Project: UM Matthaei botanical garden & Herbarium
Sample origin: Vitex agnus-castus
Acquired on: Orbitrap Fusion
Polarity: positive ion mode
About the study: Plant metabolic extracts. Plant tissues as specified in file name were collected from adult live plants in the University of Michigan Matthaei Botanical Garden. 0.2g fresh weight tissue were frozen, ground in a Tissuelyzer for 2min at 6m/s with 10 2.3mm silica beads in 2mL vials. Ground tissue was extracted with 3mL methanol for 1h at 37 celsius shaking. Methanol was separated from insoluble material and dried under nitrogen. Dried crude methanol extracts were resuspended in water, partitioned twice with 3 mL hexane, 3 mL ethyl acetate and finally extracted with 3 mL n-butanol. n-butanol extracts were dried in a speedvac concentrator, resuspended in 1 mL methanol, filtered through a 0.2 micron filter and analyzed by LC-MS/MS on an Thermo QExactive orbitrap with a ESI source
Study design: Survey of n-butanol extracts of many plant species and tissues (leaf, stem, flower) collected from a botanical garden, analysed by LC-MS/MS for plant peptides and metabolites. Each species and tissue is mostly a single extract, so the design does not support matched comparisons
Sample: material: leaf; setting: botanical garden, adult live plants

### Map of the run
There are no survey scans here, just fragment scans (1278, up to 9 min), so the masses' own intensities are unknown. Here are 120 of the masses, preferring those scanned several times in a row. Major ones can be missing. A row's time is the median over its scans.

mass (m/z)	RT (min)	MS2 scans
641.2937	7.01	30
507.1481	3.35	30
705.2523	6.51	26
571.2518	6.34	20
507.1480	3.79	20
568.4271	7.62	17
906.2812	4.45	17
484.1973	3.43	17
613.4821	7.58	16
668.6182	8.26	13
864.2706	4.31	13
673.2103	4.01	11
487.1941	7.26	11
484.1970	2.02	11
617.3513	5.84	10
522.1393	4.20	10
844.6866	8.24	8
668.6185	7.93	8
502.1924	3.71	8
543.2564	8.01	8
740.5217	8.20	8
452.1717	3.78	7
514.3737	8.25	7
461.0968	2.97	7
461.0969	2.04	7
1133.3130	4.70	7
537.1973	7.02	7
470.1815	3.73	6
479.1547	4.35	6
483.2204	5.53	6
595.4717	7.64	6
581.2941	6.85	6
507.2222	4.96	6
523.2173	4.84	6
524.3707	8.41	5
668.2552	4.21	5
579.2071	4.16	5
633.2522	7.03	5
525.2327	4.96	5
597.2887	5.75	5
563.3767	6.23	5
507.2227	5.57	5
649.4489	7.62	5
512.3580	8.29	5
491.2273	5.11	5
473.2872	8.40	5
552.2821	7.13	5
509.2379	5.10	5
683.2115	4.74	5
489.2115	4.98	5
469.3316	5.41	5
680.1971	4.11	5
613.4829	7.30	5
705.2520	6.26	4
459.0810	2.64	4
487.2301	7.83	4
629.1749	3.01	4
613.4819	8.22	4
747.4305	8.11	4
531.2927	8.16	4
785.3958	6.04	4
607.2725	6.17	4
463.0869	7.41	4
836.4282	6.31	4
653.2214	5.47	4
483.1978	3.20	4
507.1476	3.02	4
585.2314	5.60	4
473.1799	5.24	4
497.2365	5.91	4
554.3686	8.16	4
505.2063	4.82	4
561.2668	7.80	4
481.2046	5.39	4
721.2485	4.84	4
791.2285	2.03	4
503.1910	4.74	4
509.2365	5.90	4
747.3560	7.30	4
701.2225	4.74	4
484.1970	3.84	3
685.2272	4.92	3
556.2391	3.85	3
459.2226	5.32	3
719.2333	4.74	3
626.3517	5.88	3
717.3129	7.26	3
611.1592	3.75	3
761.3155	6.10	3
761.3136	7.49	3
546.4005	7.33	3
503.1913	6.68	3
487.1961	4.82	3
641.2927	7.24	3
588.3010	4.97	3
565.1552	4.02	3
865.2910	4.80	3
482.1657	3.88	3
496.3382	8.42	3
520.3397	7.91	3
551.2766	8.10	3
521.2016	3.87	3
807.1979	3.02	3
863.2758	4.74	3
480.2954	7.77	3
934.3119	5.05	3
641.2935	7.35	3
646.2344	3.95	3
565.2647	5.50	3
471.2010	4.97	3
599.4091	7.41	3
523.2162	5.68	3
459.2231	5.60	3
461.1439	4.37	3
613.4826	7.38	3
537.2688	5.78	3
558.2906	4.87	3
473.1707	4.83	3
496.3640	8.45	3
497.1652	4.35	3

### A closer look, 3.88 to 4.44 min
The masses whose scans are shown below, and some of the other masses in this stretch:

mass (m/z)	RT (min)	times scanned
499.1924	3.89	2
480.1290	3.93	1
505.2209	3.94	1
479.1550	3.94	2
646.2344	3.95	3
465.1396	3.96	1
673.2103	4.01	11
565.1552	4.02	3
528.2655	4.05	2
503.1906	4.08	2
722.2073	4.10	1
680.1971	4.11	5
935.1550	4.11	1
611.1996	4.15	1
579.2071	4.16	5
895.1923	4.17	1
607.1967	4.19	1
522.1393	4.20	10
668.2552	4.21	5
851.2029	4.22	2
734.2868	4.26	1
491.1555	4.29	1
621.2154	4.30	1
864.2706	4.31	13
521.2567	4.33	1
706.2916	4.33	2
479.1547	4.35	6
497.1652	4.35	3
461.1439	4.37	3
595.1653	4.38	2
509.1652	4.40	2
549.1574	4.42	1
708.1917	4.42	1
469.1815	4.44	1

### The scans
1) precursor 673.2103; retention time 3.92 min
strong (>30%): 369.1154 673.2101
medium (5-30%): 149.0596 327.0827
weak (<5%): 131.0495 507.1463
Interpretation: Ion C31H38NaO15+, likely [M+Na]+ of C31H38O15; structure open.
Fragment ions:
  m/z 673.2101 precursor
  m/z 507.1463 C22H28NaO12+ (loss of C9H10O3)
  m/z 369.1154 C15H22NaO9+
  m/z 327.0827 C16H16NaO6+
  m/z 149.0596 C9H9O2+
  m/z 131.0495 C9H7O+

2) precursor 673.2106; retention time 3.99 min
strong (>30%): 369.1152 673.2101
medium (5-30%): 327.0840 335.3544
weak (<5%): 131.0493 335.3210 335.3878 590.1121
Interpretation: Ion C31H38NaO15+, likely [M+Na]+ of C31H38O15; structure open. Likely class: Prenol lipids.
Fragment ions:
  m/z 673.2101 precursor
  m/z 369.1152 C15H22NaO9+
  m/z 327.0840 C16H16NaO6+
  m/z 131.0493 C9H7O+

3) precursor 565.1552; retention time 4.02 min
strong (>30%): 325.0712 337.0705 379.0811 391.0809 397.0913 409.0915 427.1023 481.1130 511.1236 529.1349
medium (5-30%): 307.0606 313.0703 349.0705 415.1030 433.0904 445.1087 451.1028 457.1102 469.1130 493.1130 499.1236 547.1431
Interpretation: C26H28O14, seen as [M+H]+. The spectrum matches Isoschaftoside, O=c1cc(-c2ccc(O)cc2)oc2c(C3OC(CO)C(O)C(O)C3O)c(O)c(C3OCC(O)C(O)C3O)c(O)c12 (MSI level 2). Could also be Schaftoside (O=c1cc(-c2ccc(O)cc2)oc2c(C3OCC(O)C(O)C3O)c(O)c(C3OC(CO)C(O)C(O)C3O)c(O)c12).
Fragment ions:
  m/z 529.1349 C26H25O12+ (loss of 2 H2O)
  m/z 511.1236 C26H23O11+ (loss of 3 H2O)
  m/z 499.1236 C25H23O11+
  m/z 493.1130 C26H21O10+
  m/z 481.1130 C25H21O10+
  m/z 469.1130 C24H21O10+
  m/z 451.1028 C24H19O9+
  m/z 433.0904 C24H17O8+
  m/z 427.1023 C22H19O9+ (loss of C4H10O5)
  m/z 415.1030 C21H19O9+ (loss of C5H10O5)
  m/z 397.0913 C21H17O8+ (loss of C5H12O6)
  m/z 337.0705 C19H13O6+
  m/z 325.0712 C18H13O6+
  m/z 307.0606 C18H11O5+

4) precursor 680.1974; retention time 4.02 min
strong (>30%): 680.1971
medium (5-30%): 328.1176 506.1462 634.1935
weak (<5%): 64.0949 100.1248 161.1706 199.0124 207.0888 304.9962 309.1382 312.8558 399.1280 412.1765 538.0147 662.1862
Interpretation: Best ion formula, uncertain: C34H34NO14+.
Fragment ions:
  m/z 680.1971 precursor
  m/z 662.1862 C34H32NO13+ (loss of H2O)
  m/z 634.1935 C33H32NO12+ (loss of CH2O2)
  m/z 506.1462 C27H24NO9+ (loss of C7H10O5)
  m/z 412.1765 C23H26NO6+
  m/z 399.1280 C18H23O10+
  m/z 328.1176 C18H18NO5+
  m/z 207.0888 C11H13NO3+•
  m/z 199.0124 C7H5NO6+•

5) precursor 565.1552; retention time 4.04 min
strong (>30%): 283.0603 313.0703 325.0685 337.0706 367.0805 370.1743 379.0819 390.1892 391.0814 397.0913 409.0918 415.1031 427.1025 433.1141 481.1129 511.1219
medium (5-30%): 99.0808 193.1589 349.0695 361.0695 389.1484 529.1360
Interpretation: [M+H]+ of C26H28O14: Schaftoside, O=c1cc(-c2ccc(O)cc2)oc2c(C3OCC(O)C(O)C3O)c(O)c(C3OC(CO)C(O)C(O)C3O)c(O)c12, or an isomer much like it.
Fragment ions:
  m/z 529.1360 C26H25O12+ (loss of 2 H2O)
  m/z 511.1219 C26H23O11+ (loss of 3 H2O)
  m/z 481.1129 C25H21O10+
  m/z 433.1141 C21H21O10+ (loss of C5H8O4)
  m/z 427.1025 C22H19O9+ (loss of C4H10O5)
  m/z 415.1031 C21H19O9+ (loss of C5H10O5)
  m/z 397.0913 C21H17O8+ (loss of C5H12O6)
  m/z 367.0805 C20H15O7+ (loss of C6H14O7)
  m/z 337.0706 C19H13O6+
  m/z 313.0703 C17H13O6+
  m/z 283.0603 C16H11O5+
  m/z 193.1589 C13H21O+
  m/z 99.0808 C6H11O+
Structure candidates for C26H28O14 [M+H]+, most likely first:
  Schaftoside, O=c1cc(-c2ccc(O)cc2)oc2c(C3OCC(O)C(O)C3O)c(O)c(C3OC(CO)C(O)C(O)C3O)c(O)c12, p=0.26
  Isoschaftoside, O=c1cc(-c2ccc(O)cc2)oc2c(C3OC(CO)C(O)C(O)C3O)c(O)c(C3OCC(O)C(O)C3O)c(O)c12, p=0.18
  O=c1c(C2OCC(O)C(O)C2O)c(-c2ccc(O)cc2)oc2cc(O)c(C3OC(CO)C(O)C(O)C3O)c(O)c12, p=0.04
  other, p=0.52

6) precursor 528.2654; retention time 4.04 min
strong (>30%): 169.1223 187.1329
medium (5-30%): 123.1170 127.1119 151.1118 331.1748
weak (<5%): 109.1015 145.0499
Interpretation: Ion C22H42NO13+, likely [M+NH4]+ of C22H38O13; structure open.
Fragment ions:
  m/z 331.1748 C16H27O7+ (loss of C6H15NO6)
  m/z 187.1329 C10H19O3+
  m/z 169.1223 C10H17O2+
  m/z 151.1118 C10H15O+
  m/z 145.0499 C6H9O4+
  m/z 127.1119 C8H15O+
  m/z 123.1170 C9H15+
  m/z 109.1015 C8H13+

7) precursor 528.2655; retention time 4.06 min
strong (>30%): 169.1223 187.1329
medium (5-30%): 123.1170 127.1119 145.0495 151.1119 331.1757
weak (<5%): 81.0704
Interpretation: Ion C22H42NO13+, likely [M+NH4]+ of C22H38O13; structure open.
Fragment ions:
  m/z 331.1757 C16H27O7+ (loss of C6H15NO6)
  m/z 187.1329 C10H19O3+
  m/z 169.1223 C10H17O2+
  m/z 151.1119 C10H15O+
  m/z 145.0495 C6H9O4+
  m/z 127.1119 C8H15O+
  m/z 123.1170 C9H15+
  m/z 81.0704 C6H9+

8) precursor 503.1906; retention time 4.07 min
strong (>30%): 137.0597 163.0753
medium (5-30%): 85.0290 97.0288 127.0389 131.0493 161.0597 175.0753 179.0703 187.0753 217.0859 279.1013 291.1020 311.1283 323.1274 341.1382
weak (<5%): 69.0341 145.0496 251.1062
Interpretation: Ion formula C26H31O10+; adduct and structure open.
Fragment ions:
  m/z 341.1382 C20H21O5+ (loss of C6H10O5)
  m/z 323.1274 C20H19O4+ (loss of C6H12O6)
  m/z 311.1283 C19H19O4+ (loss of C7H12O6)
  m/z 291.1020 C19H15O3+
  m/z 279.1013 C18H15O3+
  m/z 251.1062 C17H15O2+
  m/z 217.0859 C13H13O3+
  m/z 187.0753 C12H11O2+
  m/z 179.0703 C10H11O3+
  m/z 175.0753 C11H11O2+
  m/z 163.0753 C10H11O2+
  m/z 161.0597 C10H9O2+
  m/z 145.0496 C6H9O4+
  m/z 137.0597 C8H9O2+
  m/z 131.0493 C9H7O+
  m/z 127.0389 C6H7O3+
  m/z 97.0288 C5H5O2+
  m/z 85.0290 C4H5O2+
  m/z 69.0341 C4H5O+

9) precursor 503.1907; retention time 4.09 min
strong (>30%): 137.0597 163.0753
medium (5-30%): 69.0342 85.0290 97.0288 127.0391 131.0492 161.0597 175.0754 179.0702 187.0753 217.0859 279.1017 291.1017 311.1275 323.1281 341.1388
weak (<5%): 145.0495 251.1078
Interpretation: Ion formula C26H31O10+; adduct and structure open.
Fragment ions:
  m/z 341.1388 C20H21O5+ (loss of C6H10O5)
  m/z 323.1281 C20H19O4+ (loss of C6H12O6)
  m/z 311.1275 C19H19O4+ (loss of C7H12O6)
  m/z 291.1017 C19H15O3+
  m/z 279.1017 C18H15O3+
  m/z 251.1078 C17H15O2+
  m/z 217.0859 C13H13O3+
  m/z 187.0753 C12H11O2+
  m/z 179.0702 C10H11O3+
  m/z 175.0754 C11H11O2+
  m/z 163.0753 C10H11O2+
  m/z 161.0597 C10H9O2+
  m/z 145.0495 C6H9O4+
  m/z 137.0597 C8H9O2+
  m/z 131.0492 C9H7O+
  m/z 127.0391 C6H7O3+
  m/z 97.0288 C5H5O2+
  m/z 85.0290 C4H5O2+
  m/z 69.0342 C4H5O+

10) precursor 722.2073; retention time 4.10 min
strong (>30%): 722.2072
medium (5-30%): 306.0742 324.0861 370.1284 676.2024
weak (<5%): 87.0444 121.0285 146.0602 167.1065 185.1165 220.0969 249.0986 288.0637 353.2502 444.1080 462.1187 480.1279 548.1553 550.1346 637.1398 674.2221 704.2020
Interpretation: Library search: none. No formula scored well. Losses from the precursor: CH2O2 to 676.2024. Fragments with one fitting formula: 87.0444 C4H7O2+.

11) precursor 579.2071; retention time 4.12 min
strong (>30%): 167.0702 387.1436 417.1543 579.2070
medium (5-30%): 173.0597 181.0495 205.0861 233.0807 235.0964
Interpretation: Ion formula C28H35O13+; adduct and structure open.
Fragment ions:
  m/z 579.2070 precursor
  m/z 417.1543 C22H25O8+ (loss of C6H10O5)
  m/z 387.1436 C21H23O7+ (loss of C7H12O6)
  m/z 235.0964 C13H15O4+
  m/z 233.0807 C13H13O4+
  m/z 205.0861 C12H13O3+
  m/z 181.0495 C9H9O4+
  m/z 173.0597 C11H9O2+
  m/z 167.0702 C9H11O3+

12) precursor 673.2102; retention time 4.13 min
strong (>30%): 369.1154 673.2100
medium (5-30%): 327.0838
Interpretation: Ion C31H38NaO15+, likely [M+Na]+ of C31H38O15; structure open.
Fragment ions:
  m/z 673.2100 precursor
  m/z 369.1154 C15H22NaO9+
  m/z 327.0838 C16H16NaO6+

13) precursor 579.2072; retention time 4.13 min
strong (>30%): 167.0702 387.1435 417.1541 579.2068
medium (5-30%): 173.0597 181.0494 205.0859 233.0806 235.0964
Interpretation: Ion formula C28H35O13+; adduct and structure open. Likely class: Lignan glycosides.
Fragment ions:
  m/z 579.2068 precursor
  m/z 417.1541 C22H25O8+ (loss of C6H10O5)
  m/z 387.1435 C21H23O7+ (loss of C7H12O6)
  m/z 235.0964 C13H15O4+
  m/z 233.0806 C13H13O4+
  m/z 205.0859 C12H13O3+
  m/z 181.0494 C9H9O4+
  m/z 173.0597 C11H9O2+
  m/z 167.0702 C9H11O3+

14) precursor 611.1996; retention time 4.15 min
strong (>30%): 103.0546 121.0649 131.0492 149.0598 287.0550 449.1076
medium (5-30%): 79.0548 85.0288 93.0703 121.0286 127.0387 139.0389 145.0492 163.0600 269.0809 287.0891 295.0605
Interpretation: Ion formula C28H35O15+; adduct and structure open.
Fragment ions:
  m/z 449.1076 C21H21O11+ (loss of C7H14O4)
  m/z 295.0605 C17H11O5+
  m/z 287.0550 C15H11O6+
  m/z 269.0809 C16H13O4+
  m/z 163.0600 C6H11O5+
  m/z 149.0598 C9H9O2+
  m/z 145.0492 C6H9O4+
  m/z 139.0389 C7H7O3+
  m/z 131.0492 C9H7O+
  m/z 127.0387 C6H7O3+
  m/z 121.0649 C8H9O+
  m/z 121.0286 C7H5O2+
  m/z 103.0546 C8H7+
  m/z 93.0703 C7H9+
  m/z 85.0288 C4H5O2+
  m/z 79.0548 C6H7+

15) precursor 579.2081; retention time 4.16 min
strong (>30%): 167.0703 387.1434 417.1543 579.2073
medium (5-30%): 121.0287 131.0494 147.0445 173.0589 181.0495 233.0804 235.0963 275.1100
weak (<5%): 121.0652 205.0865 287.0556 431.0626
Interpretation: Ion formula C28H35O13+; adduct and structure open.
Fragment ions:
  m/z 579.2073 precursor
  m/z 417.1543 C22H25O8+ (loss of C6H10O5)
  m/z 387.1434 C21H23O7+ (loss of C7H12O6)
  m/z 287.0556 C15H11O6+
  m/z 235.0963 C13H15O4+
  m/z 233.0804 C13H13O4+
  m/z 205.0865 C12H13O3+
  m/z 181.0495 C9H9O4+
  m/z 167.0703 C9H11O3+
  m/z 147.0445 C9H7O2+
  m/z 131.0494 C9H7O+
  m/z 121.0652 C8H9O+
  m/z 121.0287 C7H5O2+
Structure candidates for C28H36O14 [M+H-H2O]+, most likely first:
  COc1cc(C2OCC3(OC4OC(CO)C(O)C(O)C4O)C(c4cc(OC)c(O)c(OC)c4)OCC23)cc(OC)c1O, p=0.15
  other, p=0.85

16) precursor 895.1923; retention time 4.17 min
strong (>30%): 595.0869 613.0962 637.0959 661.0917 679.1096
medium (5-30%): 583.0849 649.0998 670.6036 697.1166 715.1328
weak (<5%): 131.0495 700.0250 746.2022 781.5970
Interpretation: Ion C42H39O22+, likely [M+H]+ of C42H38O22; structure open. This scan alone may not settle the call.
Fragment ions:
  m/z 715.1328 C36H27O16+ (loss of C6H12O6)
  m/z 697.1166 C36H25O15+ (loss of C6H14O7)
  m/z 661.0917 C25H25O21+
  m/z 637.0959 C34H21O13+
  m/z 613.0962 C32H21O13+
  m/z 595.0869 C32H19O12+
  m/z 583.0849 C31H19O12+
  m/z 131.0495 C9H7O+
Structure candidates for C42H38O22 [M+H]+, most likely first:
  CC1OC(Oc2c(-c3ccc(O)c(O)c3-c3c(O)cc(O)c4c(=O)c(OC5OC(C)C(O)C(O)C5O)c(-c5ccc(O)c(O)c5)oc34)oc3cc(O)cc(O)c3c2=O)C(O)C(O)C1O (in silico), p=0.08
  CC1OC(OC2C(Oc3c(-c4ccc(O)c(O)c4)oc4c(C56OC5(c5ccc(O)c(O)c5)Oc5cc(O)cc(O)c5C6=O)c(O)cc(O)c4c3=O)OC(C)C(O)C2O)C(O)C(O)C1O (in silico), p=0.05
  other, p=0.87

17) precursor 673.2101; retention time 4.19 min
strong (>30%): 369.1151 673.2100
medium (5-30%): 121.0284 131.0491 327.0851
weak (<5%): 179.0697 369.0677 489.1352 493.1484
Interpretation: Ion C31H38NaO15+, likely [M+Na]+ of C31H38O15; structure open.
Fragment ions:
  m/z 673.2100 precursor
  m/z 493.1484 C25H26NaO9+ (loss of C6H12O6)
  m/z 489.1352 C22H26NaO11+ (loss of C9H12O4)
  m/z 369.1151 C15H22NaO9+
  m/z 179.0697 C10H11O3+
  m/z 131.0491 C9H7O+
  m/z 121.0284 C7H5O2+

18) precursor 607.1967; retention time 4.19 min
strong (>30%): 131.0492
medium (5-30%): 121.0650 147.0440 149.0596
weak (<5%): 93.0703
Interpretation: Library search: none. Formula candidates: C36H31O9+ 0.51. Top candidate: [M+H]+ of C36H30O9. Under C36H31O9+: fragments: 149.0596 C9H9O2+, 147.0440 C9H7O2+, 131.0492 C9H7O+, 121.0650 C8H9O+, 93.0703 C7H9+.

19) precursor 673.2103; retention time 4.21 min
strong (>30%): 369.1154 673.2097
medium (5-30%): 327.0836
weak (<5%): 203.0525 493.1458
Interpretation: Ion C31H38NaO15+, likely [M+Na]+ of C31H38O15; structure open.
Fragment ions:
  m/z 673.2097 precursor
  m/z 493.1458 C25H26NaO9+ (loss of C6H12O6)
  m/z 369.1154 C15H22NaO9+
  m/z 327.0836 C16H16NaO6+
  m/z 203.0525 C6H12NaO6+

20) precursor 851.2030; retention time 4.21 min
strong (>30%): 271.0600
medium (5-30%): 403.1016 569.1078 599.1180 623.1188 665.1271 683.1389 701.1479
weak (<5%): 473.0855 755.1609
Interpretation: Ion C41H39O20+, likely [M+H]+ of C41H38O20; structure open.
Fragment ions:
  m/z 755.1609 C39H31O16+
  m/z 701.1479 C36H29O15+ (loss of C5H10O5)
  m/z 683.1389 C36H27O14+ (loss of C5H12O6)
  m/z 623.1188 C34H23O12+
  m/z 599.1180 C32H23O12+
  m/z 569.1078 C31H21O11+
  m/z 473.0855 C26H17O9+
  m/z 403.1016 C20H19O9+
  m/z 271.0600 C15H11O5+

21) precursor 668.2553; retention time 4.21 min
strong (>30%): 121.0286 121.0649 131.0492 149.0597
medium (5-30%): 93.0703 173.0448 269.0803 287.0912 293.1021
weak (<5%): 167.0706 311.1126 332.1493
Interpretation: Best ion formula, uncertain: C31H42NO15+.
Fragment ions:
  m/z 332.1493 C18H22NO5+
  m/z 311.1126 C15H19O7+
  m/z 293.1021 C15H17O6+
  m/z 287.0912 C16H15O5+
  m/z 269.0803 C16H13O4+
  m/z 173.0448 C7H9O5+
  m/z 167.0706 C9H11O3+
  m/z 149.0597 C9H9O2+
  m/z 131.0492 C9H7O+
  m/z 121.0649 C8H9O+
  m/z 121.0286 C7H5O2+
  m/z 93.0703 C7H9+

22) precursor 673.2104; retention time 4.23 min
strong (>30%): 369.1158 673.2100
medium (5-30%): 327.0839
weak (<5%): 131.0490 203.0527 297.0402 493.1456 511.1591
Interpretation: Ion C31H38NaO15+, likely [M+Na]+ of C31H38O15; structure open.
Fragment ions:
  m/z 673.2100 precursor
  m/z 511.1591 C25H28NaO10+ (loss of C6H10O5)
  m/z 493.1456 C25H26NaO9+ (loss of C6H12O6)
  m/z 369.1158 C15H22NaO9+
  m/z 327.0839 C16H16NaO6+
  m/z 297.0402 C16H9O6+
  m/z 203.0527 C6H12NaO6+
  m/z 131.0490 C9H7O+

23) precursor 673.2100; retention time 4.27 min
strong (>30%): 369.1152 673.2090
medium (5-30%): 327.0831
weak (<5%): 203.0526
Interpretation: Ion C31H38NaO15+, likely [M+Na]+ of C31H38O15; structure open. Likely class: Prenol lipids.
Fragment ions:
  m/z 673.2090 precursor
  m/z 369.1152 C15H22NaO9+
  m/z 327.0831 C16H16NaO6+
  m/z 203.0526 C6H12NaO6+

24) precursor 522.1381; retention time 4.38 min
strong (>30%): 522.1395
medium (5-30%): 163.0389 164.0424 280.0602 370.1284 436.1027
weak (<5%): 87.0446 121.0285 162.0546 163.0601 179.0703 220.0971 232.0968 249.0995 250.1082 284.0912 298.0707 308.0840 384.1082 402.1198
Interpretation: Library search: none. Formula candidates: C27H24NO10+ 0.16. Fragments with one fitting formula: 87.0446 C4H7O2+.

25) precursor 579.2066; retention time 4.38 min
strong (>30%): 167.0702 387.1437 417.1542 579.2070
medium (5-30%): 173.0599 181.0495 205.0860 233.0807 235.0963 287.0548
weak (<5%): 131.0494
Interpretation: Ion formula C28H35O13+; adduct and structure open.
Fragment ions:
  m/z 579.2070 precursor
  m/z 417.1542 C22H25O8+ (loss of C6H10O5)
  m/z 387.1437 C21H23O7+ (loss of C7H12O6)
  m/z 287.0548 C15H11O6+
  m/z 235.0963 C13H15O4+
  m/z 233.0807 C13H13O4+
  m/z 205.0860 C12H13O3+
  m/z 181.0495 C9H9O4+
  m/z 173.0599 C11H9O2+
  m/z 167.0702 C9H11O3+
  m/z 131.0494 C9H7O+
Structure candidates for C28H36O14 [M+H-H2O]+, most likely first:
  COc1cc(C2OCC3(OC4OC(CO)C(O)C(O)C4O)C(c4cc(OC)c(O)c(OC)c4)OCC23)cc(OC)c1O, p=0.15
  other, p=0.85

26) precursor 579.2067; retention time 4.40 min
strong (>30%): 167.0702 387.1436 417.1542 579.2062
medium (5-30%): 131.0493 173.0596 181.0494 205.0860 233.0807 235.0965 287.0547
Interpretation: Ion formula C28H35O13+; adduct and structure open.
Fragment ions:
  m/z 579.2062 precursor
  m/z 417.1542 C22H25O8+ (loss of C6H10O5)
  m/z 387.1436 C21H23O7+ (loss of C7H12O6)
  m/z 287.0547 C15H11O6+
  m/z 235.0965 C13H15O4+
  m/z 233.0807 C13H13O4+
  m/z 205.0860 C12H13O3+
  m/z 181.0494 C9H9O4+
  m/z 173.0596 C11H9O2+
  m/z 167.0702 C9H11O3+
  m/z 131.0493 C9H7O+
Structure candidates for C28H36O14 [M+H-H2O]+, most likely first:
  COc1cc(C2OCC3(OC4OC(CO)C(O)C(O)C4O)C(c4cc(OC)c(O)c(OC)c4)OCC23)cc(OC)c1O, p=0.15
  other, p=0.85

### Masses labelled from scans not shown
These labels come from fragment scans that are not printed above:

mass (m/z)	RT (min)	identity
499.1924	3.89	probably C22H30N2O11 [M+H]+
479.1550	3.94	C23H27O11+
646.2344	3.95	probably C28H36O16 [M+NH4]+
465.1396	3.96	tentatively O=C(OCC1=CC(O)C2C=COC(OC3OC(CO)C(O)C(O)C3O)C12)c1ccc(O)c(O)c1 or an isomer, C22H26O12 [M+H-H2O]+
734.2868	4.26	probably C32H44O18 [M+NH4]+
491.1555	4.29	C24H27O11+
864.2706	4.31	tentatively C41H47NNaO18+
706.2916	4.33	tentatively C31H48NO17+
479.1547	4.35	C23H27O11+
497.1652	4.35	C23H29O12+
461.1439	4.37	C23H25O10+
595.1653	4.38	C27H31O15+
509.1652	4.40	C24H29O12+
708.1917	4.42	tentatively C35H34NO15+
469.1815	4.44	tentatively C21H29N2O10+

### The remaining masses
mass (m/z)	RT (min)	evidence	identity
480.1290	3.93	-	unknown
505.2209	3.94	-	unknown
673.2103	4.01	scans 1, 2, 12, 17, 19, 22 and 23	probably C31H38O15 [M+Na]+
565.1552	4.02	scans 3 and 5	putatively Isoschaftoside or an isomer, C26H28O14 [M+H]+
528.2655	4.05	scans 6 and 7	probably C22H38O13 [M+NH4]+
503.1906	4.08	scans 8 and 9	C26H31O10+
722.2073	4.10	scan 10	unknown
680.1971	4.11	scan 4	tentatively C34H34NO14+
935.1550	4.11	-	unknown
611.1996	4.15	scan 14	C28H35O15+
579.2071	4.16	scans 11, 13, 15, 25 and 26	C28H35O13+
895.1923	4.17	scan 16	probably C42H38O22 [M+H]+
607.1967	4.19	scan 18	unknown
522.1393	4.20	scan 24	unknown
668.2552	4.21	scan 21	tentatively C31H42NO15+
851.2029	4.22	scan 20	probably C41H38O20 [M+H]+
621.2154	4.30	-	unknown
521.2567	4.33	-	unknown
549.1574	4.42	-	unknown